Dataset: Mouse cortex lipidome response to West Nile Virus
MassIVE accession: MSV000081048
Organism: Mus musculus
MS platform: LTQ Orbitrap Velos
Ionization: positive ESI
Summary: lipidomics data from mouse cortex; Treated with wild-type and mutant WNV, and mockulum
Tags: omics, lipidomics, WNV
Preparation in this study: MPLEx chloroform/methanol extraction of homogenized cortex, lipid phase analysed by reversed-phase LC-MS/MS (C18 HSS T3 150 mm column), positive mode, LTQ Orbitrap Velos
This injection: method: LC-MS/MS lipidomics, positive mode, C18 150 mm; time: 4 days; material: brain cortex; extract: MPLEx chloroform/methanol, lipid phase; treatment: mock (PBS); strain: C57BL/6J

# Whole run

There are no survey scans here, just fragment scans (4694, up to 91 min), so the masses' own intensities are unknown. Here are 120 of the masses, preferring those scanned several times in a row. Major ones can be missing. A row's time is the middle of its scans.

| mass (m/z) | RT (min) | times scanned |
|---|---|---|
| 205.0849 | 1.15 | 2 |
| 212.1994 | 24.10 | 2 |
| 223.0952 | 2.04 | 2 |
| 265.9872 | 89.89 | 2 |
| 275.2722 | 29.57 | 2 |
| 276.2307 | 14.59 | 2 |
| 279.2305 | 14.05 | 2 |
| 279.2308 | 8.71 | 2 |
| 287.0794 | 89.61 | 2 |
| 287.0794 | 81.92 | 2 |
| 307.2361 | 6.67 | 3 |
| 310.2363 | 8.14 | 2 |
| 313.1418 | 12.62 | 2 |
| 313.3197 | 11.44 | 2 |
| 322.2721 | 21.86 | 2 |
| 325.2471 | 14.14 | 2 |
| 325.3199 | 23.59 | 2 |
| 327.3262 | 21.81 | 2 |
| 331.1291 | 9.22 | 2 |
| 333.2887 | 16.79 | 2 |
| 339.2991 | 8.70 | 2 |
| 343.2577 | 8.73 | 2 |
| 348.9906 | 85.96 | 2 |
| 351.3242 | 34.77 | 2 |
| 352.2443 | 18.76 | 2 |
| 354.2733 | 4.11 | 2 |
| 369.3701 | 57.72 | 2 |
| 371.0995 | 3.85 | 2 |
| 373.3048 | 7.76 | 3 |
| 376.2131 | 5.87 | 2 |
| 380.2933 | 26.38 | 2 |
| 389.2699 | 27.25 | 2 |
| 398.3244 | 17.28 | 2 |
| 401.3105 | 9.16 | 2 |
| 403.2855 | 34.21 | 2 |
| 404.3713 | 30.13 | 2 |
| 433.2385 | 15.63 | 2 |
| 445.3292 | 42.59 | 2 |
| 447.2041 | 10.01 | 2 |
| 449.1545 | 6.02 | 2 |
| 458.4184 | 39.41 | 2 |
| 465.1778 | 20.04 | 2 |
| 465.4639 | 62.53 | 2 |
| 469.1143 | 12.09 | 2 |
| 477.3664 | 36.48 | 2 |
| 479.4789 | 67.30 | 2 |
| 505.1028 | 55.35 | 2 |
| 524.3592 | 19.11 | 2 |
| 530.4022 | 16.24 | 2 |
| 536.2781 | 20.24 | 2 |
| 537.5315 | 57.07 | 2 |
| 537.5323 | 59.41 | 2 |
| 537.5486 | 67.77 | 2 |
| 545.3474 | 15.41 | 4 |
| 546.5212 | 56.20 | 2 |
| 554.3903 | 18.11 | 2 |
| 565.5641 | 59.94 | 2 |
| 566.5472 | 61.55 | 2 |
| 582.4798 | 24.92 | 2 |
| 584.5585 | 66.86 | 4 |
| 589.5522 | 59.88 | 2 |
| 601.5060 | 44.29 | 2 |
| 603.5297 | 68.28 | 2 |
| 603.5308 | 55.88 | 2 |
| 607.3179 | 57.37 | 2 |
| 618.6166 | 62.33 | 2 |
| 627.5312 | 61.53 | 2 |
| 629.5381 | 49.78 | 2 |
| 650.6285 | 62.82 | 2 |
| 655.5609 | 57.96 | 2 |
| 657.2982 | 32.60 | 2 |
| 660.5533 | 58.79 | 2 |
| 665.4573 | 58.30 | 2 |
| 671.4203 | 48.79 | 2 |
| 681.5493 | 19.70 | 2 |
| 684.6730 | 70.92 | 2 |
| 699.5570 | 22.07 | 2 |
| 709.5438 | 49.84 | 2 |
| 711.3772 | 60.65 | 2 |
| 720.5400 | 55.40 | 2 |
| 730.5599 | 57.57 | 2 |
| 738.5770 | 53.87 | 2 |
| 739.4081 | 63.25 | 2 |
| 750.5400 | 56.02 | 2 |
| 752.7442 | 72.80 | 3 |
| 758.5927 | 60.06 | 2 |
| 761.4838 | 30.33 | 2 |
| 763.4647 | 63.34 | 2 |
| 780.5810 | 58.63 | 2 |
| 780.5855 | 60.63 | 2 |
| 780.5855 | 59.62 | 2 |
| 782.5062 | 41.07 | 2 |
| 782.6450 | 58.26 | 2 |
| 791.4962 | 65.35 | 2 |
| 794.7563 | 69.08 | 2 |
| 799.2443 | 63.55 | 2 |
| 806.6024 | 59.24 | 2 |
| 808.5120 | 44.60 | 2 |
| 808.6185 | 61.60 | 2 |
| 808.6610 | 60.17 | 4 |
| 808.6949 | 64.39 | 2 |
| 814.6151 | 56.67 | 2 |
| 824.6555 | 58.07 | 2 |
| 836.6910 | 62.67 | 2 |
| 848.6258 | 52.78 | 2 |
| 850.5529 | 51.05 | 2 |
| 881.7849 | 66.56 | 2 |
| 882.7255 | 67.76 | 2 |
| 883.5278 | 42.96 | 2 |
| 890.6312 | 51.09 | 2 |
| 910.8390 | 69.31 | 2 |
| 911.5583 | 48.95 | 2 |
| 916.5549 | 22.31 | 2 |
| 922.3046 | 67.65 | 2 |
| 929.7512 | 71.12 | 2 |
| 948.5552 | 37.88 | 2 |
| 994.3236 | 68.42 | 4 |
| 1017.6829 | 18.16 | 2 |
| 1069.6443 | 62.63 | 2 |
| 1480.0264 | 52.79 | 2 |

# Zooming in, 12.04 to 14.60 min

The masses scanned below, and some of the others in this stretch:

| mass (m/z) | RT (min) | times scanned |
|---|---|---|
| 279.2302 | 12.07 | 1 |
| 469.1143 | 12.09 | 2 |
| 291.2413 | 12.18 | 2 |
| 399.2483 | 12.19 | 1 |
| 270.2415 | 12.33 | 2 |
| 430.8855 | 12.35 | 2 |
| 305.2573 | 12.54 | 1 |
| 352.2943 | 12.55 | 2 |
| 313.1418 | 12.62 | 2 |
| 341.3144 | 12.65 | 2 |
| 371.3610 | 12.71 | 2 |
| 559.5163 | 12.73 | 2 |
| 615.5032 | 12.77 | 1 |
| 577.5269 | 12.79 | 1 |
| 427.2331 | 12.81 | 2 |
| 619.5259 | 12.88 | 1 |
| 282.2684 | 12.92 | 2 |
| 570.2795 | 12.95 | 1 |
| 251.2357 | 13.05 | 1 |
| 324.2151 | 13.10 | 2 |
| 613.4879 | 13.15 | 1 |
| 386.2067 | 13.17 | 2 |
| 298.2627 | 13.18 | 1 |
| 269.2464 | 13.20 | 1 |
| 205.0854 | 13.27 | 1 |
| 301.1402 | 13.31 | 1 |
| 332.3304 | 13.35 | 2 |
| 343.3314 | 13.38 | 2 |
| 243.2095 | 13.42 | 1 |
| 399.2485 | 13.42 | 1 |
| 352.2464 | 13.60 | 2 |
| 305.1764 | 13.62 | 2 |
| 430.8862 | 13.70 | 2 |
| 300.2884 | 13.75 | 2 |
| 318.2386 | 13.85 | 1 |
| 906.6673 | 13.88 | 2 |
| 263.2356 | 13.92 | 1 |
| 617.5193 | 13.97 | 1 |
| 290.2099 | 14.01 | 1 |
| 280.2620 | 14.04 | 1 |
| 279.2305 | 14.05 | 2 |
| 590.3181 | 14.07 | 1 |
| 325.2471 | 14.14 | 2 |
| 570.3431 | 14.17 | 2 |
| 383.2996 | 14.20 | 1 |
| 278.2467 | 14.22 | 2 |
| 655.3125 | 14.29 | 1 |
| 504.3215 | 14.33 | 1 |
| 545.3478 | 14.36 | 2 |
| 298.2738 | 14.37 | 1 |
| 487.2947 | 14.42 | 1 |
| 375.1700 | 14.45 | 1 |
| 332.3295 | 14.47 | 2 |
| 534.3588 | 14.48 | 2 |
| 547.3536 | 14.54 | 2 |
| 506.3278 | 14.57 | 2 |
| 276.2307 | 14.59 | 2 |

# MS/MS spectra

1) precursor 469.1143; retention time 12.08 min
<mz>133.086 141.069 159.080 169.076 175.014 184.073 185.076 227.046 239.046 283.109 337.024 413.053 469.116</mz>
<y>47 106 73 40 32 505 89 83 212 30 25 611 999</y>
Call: Losses from the precursor: C4H8 to 413.053. Low-mass fragments fit 169.076 C11H9N2+, 141.069 C11H9+, 133.086 C6H13O3+. Formula: undetermined. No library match.

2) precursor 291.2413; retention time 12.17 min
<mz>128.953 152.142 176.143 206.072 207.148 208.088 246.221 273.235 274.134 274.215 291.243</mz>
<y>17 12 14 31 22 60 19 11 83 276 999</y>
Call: Composition C18H31N2O+; not identified further. This scan alone may not settle the call.
Peak assignments: 291.243: C18H31N2O+ (precursor) | 274.215: C18H28NO+ (loss of NH3) | 246.221: C17H28N+ (loss of CH3NO) | 207.148: C12H19N2O+ (loss of C6H12) | 176.143: C12H18N+ (loss of C6H13NO) | 152.142: C10H18N+ (loss of C8H13NO)

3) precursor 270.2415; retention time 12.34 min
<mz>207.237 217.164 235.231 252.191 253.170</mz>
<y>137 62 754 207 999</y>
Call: Composition C16H32NO2+; not identified further. Much of the strong signal is not assigned to this ion.

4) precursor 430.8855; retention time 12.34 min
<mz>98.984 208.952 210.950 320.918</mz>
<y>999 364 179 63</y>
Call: Likely inorganic or metal-containing ion.

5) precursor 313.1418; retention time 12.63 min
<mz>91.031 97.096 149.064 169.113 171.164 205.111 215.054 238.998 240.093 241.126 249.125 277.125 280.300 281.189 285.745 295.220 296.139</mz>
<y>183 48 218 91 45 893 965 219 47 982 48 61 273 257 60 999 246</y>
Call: Tentative composition C19H21O4+. This spectrum alone may not be enough to confirm it. Much of the strong signal is not assigned to this ion.

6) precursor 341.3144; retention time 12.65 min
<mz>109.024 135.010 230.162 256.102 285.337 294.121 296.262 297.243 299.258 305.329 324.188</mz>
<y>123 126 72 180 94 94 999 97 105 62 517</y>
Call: Tentative composition C20H41N2O2+. This scan alone may not settle the call. Much of the strong signal is not assigned to this ion.

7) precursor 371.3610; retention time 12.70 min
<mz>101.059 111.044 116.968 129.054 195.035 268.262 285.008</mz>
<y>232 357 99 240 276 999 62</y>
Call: Tentative composition C22H47N2O2+.
Peak assignments: 268.262: C17H34NO+ (loss of C5H13NO) | 111.044: C6H7O2+ | 101.059: C5H9O2+
Chance of each structure for C22H47N2O2 [M]+: CCCCCCCCCCCCCC(=O)NCCC[N+](C)(C)CCCO (in silico), p=13% | CCCCCCCCCCCCCC(=O)NCCC[N+](C)(C)CC(C)O (in silico), p=3% | none of these, p=84%

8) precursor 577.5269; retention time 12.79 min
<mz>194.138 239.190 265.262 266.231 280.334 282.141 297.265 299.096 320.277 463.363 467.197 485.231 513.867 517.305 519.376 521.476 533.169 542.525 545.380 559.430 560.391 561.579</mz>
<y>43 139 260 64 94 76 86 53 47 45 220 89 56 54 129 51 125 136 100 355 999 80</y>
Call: Tentative composition C36H69N2O3+. This ion alone may not settle the call. Much of the strong signal is not assigned to this ion.

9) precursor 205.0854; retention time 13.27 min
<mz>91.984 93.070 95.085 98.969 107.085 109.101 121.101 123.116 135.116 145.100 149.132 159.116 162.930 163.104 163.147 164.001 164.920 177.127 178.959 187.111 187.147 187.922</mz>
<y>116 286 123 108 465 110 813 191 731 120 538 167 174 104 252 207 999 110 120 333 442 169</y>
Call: Composition C12H13O3+; not identified further. This scan alone may not settle the call.

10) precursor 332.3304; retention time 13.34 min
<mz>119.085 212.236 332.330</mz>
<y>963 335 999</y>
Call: [M]+ of C23H42N; a weak lead is dodecyl-[(4-ethylphenyl)methyl]-dimethylazanium, CCCCCCCCCCCC[N+](C)(C)Cc1ccc(CC)cc1 or something close to it. Likely class: Benzene and substituted derivatives.
Peak assignments: 332.330: C23H42N+ (precursor) | 212.236: C14H30N+ (loss of C9H12) | 119.085: C9H11+
Chance of each structure for C23H42N [M]+: dodecyl-[(4-ethylphenyl)methyl]-dimethylazanium, CCCCCCCCCCCC[N+](C)(C)Cc1ccc(CC)cc1, p=42% | none of these, p=58%

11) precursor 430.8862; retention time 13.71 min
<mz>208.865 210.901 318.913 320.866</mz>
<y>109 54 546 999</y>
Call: Likely inorganic or metal-containing ion. This scan alone may not settle the call.

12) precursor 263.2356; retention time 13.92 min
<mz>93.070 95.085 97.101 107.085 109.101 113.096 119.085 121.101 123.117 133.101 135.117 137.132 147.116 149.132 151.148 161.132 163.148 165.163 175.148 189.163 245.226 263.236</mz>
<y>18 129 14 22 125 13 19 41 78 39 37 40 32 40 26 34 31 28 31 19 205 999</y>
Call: Composition C18H31O+; not identified further. Likely class: Fatty Acyls.
Peak assignments: 263.236: C18H31O+ (precursor) | 245.226: C18H29+ (loss of H2O) | 189.163: C14H21+ (loss of C4H10O) | 175.148: C13H19+ (loss of C5H12O) | 165.163: C12H21+ (loss of C6H10O) | 163.148: C12H19+ (loss of C6H12O) | 161.132: C12H17+ (loss of C6H14O) | 151.148: C11H19+ (loss of C7H12O) | 149.132: C11H17+ (loss of C7H14O) | 147.116: C11H15+ (loss of C7H16O) | 137.132: C10H17+ (loss of C8H14O) | 135.117: C10H15+ (loss of C8H16O) | 133.101: C10H13+ (loss of C8H18O) | 123.117: C9H15+ (loss of C9H16O) | 121.101: C9H13+ (loss of C9H18O) | 119.085: C9H11+ (loss of C9H20O) | 113.096: C7H13O+ (loss of C11H18) | 109.101: C8H13+ (loss of C10H18O) | 107.085: C8H11+ (loss of C10H20O) | 97.101: C7H13+ (loss of C11H18O) | 95.085: C7H11+ (loss of C11H20O) | 93.070: C7H9+ (loss of C11H22O)

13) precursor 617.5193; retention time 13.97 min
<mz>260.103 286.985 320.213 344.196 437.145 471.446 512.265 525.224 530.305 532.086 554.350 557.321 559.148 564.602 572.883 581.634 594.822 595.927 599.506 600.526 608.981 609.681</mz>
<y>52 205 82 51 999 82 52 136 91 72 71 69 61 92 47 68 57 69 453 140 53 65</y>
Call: Tentative composition C36H70N2NaO4+. This ion alone may not settle the call. Much of the strong signal is not assigned to this ion.

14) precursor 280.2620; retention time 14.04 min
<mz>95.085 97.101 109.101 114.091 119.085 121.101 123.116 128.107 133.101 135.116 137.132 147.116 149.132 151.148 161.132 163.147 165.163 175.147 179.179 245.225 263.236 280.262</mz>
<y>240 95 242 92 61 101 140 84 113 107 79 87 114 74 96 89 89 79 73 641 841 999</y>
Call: C18H34NO+; most likely C18H33NO as [M+H]+. No structure assigned. Likely class: Fatty Acyls.
Peak assignments: 280.262: C18H34NO+ (precursor) | 263.236: C18H31O+ (loss of NH3) | 245.225: C18H29+ (loss of H2O + NH3) | 179.179: C13H23+ (loss of C5H11NO) | 165.163: C12H21+ (loss of C6H13NO) | 163.147: C12H19+ (loss of C6H15NO) | 151.148: C11H19+ (loss of C7H15NO) | 149.132: C11H17+ (loss of C7H17NO) | 147.116: C11H15+ | 137.132: C10H17+ (loss of C8H17NO) | 135.116: C10H15+ (loss of C8H19NO) | 133.101: C10H13+ | 128.107: C7H14NO+ (loss of C11H20) | 123.116: C9H15+ (loss of C9H19NO) | 121.101: C9H13+ (loss of C9H21NO) | 119.085: C9H11+ | 114.091: C6H12NO+ (loss of C12H22) | 109.101: C8H13+ (loss of C10H21NO) | 97.101: C7H13+ (loss of C11H21NO) | 95.085: C7H11+ (loss of C11H23NO)

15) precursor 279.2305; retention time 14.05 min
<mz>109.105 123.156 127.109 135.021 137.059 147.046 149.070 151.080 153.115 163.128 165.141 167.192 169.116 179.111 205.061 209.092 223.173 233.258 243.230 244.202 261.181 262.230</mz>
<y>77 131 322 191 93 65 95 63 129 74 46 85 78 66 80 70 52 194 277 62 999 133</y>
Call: Tentative composition C18H31O2+. Much of the strong signal is not assigned to this ion.

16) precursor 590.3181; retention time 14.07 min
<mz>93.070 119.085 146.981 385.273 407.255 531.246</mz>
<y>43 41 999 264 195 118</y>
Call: Tentatively the lipid LPC 22:6 (C30H50NO7P, [M+Na]+).
Peak assignments: 531.246: C27H41NaO7P+ (loss of C3H9N) | 385.273: C25H37O3+ | 146.981: C2H5NaO4P+ | 119.085: C9H11+ | 93.070: C7H9+

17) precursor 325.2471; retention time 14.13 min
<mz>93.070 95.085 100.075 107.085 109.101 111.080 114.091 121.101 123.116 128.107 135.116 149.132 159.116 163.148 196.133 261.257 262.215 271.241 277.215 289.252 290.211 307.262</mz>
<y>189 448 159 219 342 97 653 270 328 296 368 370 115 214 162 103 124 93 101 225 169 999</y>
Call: Tentative composition C18H33N2O3+. This scan alone may not settle the call.
Peak assignments: 290.211: C18H28NO2+ (loss of H2O + NH3) | 262.215: C17H28NO+ (loss of CH5NO2) | 196.133: C11H18NO2+ (loss of C7H15NO) | 163.148: C12H19+ (loss of C6H14N2O3) | 159.116: C12H15+ | 149.132: C11H17+ (loss of C7H16N2O3) | 135.116: C10H15+ (loss of C8H18N2O3) | 128.107: C7H14NO+ (loss of C11H19NO2) | 123.116: C9H15+ | 121.101: C9H13+ | 114.091: C6H12NO+ | 111.080: C7H11O+ | 109.101: C8H13+ | 107.085: C8H11+ | 100.075: C5H10NO+ | 95.085: C7H11+ | 93.070: C7H9+

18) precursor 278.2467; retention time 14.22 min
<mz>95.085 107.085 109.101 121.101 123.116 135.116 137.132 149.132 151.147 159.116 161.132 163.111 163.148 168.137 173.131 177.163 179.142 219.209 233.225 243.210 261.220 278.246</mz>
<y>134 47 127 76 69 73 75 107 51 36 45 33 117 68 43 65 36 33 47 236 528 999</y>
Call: Tentatively the lipid FA 18:3 amide (C18H31NO, [M+H]+).
Peak assignments: 278.246: C18H32NO+ (precursor) | 261.220: C18H29O+ (loss of NH3) | 243.210: C18H27+ (loss of H2O + NH3) | 233.225: C17H29+ (loss of CH3NO) | 179.142: C12H19O+ (loss of C6H13N) | 177.163: C13H21+ (loss of C5H11NO) | 168.137: C10H18NO+ (loss of C8H14) | 163.148: C12H19+ (loss of C6H13NO) | 163.111: C11H15O+ (loss of C7H17N) | 161.132: C12H17+ (loss of C6H15NO) | 151.147: C11H19+ (loss of C7H13NO) | 149.132: C11H17+ (loss of C7H15NO) | 137.132: C10H17+ (loss of C8H15NO) | 135.116: C10H15+ (loss of C8H17NO) | 123.116: C9H15+ (loss of C9H17NO) | 121.101: C9H13+ (loss of C9H19NO) | 109.101: C8H13+ (loss of C10H19NO) | 107.085: C8H11+ (loss of C10H21NO) | 95.085: C7H11+ (loss of C11H21NO)

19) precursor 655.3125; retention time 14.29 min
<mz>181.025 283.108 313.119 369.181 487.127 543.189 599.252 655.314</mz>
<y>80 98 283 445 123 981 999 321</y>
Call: Losses from the precursor: C4H8 to 599.252. Ranked ion formulas (unconfirmed): C33H53O9P2+, score 0.26; C40H44N2NaO5+, score 0.20. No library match.

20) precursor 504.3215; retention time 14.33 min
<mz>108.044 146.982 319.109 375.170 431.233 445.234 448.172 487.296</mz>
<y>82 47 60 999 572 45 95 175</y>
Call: Tentative composition C29H47NO4P+.
Peak assignments: 487.296: C29H44O4P+ (loss of NH3) | 431.233: C25H36O4P+ (loss of C4H11N) | 375.170: C21H28O4P+ (loss of C8H19N) | 319.109: C17H20O4P+ (loss of C12H27N)
Chance of each structure for C29H43O4P [M+NH4]+: CC(C)(C)c1cc2c(c(C(C)(C)C)c1)OP(=O)(O)Oc1c(cc(C(C)(C)C)cc1C(C)(C)C)C2, p=47% | none of these, p=53%

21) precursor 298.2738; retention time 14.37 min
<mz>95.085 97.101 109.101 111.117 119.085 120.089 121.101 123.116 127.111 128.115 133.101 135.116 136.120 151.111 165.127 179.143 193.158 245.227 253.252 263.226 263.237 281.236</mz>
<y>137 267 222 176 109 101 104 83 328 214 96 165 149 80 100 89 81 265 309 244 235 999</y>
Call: Losses from the precursor: H2O + NH3 to 263.237, CH3NO to 253.252. Low-mass fragments fit 127.111 C8H15O+, 123.116 C9H15+, 111.117 C8H15+, 109.101 C8H13+, 97.101 C7H13+, 95.085 C7H11+. Formula: undetermined. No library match.

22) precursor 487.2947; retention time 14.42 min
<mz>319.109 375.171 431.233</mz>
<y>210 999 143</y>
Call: [M+H]+ of C29H43O4P; best candidate, uncertain: CC(C)(C)c1cc2c(c(C(C)(C)C)c1)OP(=O)(O)Oc1c(cc(C(C)(C)C)cc1C(C)(C)C)C2. Likely class: Organic phosphoric acids and derivatives.
Peak assignments: 431.233: C25H36O4P+ (loss of C4H8) | 375.171: C21H28O4P+ (loss of C8H16) | 319.109: C17H20O4P+ (loss of C12H24)
Chance of each structure for C29H43O4P [M+H]+: CC(C)(C)c1cc2c(c(C(C)(C)C)c1)OP(=O)(O)Oc1c(cc(C(C)(C)C)cc1C(C)(C)C)C2, p=54% | CC(C)(C)c1ccc2c(C(C)(C)C)c1Cc1c(C(C)(C)C)ccc(c1C(C)(C)C)OP(=O)(O)O2, p=4% | COP1(=O)Oc2c(cc(C(C)(C)C)cc2C(C)(C)C)-c2cc(C(C)(C)C)cc(C(C)(C)C)c2O1, p=4% | CC(C)(C)c1cc2c(c(C(C)(C)C)c1)Cc1c(cc(C(C)(C)C)cc1C(C)(C)C)OP(=O)(O)O2, p=4% | none of these, p=34%

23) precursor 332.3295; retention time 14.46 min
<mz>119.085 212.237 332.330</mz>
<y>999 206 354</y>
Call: [M]+ of C23H42N; a weak lead is dodecyl-[(4-ethylphenyl)methyl]-dimethylazanium, CCCCCCCCCCCC[N+](C)(C)Cc1ccc(CC)cc1 or something close to it. Likely class: Benzene and substituted derivatives.
Peak assignments: 332.330: C23H42N+ (precursor) | 212.237: C14H30N+ (loss of C9H12) | 119.085: C9H11+

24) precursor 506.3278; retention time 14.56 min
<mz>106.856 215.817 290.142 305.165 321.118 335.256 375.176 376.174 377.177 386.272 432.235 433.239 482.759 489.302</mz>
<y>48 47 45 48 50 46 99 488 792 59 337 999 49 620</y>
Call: Tentative composition C29H47NO4P+. The selected precursor is its M+2 isotope peak.

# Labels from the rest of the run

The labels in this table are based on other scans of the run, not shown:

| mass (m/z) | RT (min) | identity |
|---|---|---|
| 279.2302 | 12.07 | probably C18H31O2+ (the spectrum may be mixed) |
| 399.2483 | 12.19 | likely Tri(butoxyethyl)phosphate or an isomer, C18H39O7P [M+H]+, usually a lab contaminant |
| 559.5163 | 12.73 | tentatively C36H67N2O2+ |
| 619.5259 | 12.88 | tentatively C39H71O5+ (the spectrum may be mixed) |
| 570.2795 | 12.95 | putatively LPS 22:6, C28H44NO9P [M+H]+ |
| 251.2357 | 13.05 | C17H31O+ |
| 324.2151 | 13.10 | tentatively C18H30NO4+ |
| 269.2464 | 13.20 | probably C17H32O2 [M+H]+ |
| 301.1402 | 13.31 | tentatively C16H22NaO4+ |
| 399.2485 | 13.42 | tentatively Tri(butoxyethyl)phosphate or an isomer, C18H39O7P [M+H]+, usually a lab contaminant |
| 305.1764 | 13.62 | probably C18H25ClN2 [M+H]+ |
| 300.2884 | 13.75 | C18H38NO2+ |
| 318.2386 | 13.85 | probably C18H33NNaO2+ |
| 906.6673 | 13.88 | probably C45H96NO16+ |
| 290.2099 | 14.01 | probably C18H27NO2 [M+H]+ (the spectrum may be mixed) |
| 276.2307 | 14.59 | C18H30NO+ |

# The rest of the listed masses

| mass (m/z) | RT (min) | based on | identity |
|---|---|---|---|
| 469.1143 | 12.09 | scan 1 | unknown |
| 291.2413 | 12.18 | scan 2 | probably C18H31N2O+ |
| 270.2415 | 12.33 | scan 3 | probably C16H32NO2+ (the spectrum may be mixed) |
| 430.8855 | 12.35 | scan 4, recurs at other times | probably an inorganic or metal-containing ion (perhaps background, or a peak's tail) |
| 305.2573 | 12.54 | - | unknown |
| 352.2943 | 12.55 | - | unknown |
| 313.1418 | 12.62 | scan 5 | tentatively C19H21O4+ (the spectrum may be mixed) |
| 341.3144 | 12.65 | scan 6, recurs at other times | tentatively C20H41N2O2+ (the spectrum may be mixed) (perhaps background, or a peak's tail) |
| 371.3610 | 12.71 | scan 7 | tentatively C22H47N2O2+ |
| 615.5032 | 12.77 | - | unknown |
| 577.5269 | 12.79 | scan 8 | tentatively C36H69N2O3+ (the spectrum may be mixed) |
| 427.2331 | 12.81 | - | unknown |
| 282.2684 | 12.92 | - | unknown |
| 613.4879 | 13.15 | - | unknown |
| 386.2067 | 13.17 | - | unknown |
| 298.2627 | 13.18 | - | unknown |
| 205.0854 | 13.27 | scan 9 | probably C12H13O3+ |
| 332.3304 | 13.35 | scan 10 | tentatively dodecyl-[(4-ethylphenyl)methyl]-dimethylazanium or an isomer, C23H42N [M]+, usually a lab contaminant |
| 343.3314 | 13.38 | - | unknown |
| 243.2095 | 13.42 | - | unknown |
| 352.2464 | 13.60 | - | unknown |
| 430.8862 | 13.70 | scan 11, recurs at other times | probably an inorganic or metal-containing ion (perhaps background, or a peak's tail) |
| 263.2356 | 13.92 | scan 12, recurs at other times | C18H31O+ (perhaps background, or a peak's tail) |
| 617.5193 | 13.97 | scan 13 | tentatively C36H70N2NaO4+ (the spectrum may be mixed) |
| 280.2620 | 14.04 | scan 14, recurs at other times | probably C18H33NO [M+H]+ (perhaps background, or a peak's tail) |
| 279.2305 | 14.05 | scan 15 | tentatively C18H31O2+ (the spectrum may be mixed) |
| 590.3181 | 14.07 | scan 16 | tentatively LPC 22:6, C30H50NO7P [M+Na]+ |
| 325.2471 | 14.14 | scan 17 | tentatively C18H33N2O3+ |
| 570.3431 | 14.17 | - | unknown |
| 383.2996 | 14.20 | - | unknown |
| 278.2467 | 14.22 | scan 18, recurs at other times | tentatively FA 18:3 amide, C18H31NO [M+H]+ (perhaps background, or a peak's tail) |
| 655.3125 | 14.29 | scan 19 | unknown |
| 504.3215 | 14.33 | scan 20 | tentatively C29H47NO4P+ |
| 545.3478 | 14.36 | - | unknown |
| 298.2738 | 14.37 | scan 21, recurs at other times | unknown (perhaps background, or a peak's tail) |
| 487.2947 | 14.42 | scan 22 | tentatively CC(C)(C)c1cc2c(c(C(C)(C)C)c1)OP(=O)(O)Oc1c(cc(C(C)(C)C)cc1C(C)(C)C)C2, C29H43O4P [M+H]+, usually a lab contaminant |
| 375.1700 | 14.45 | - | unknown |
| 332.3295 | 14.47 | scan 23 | tentatively dodecyl-[(4-ethylphenyl)methyl]-dimethylazanium or an isomer, C23H42N [M]+, usually a lab contaminant |
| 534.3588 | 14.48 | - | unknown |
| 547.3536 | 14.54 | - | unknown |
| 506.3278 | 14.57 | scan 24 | perhaps an isotope peak of C29H47NO4P+ |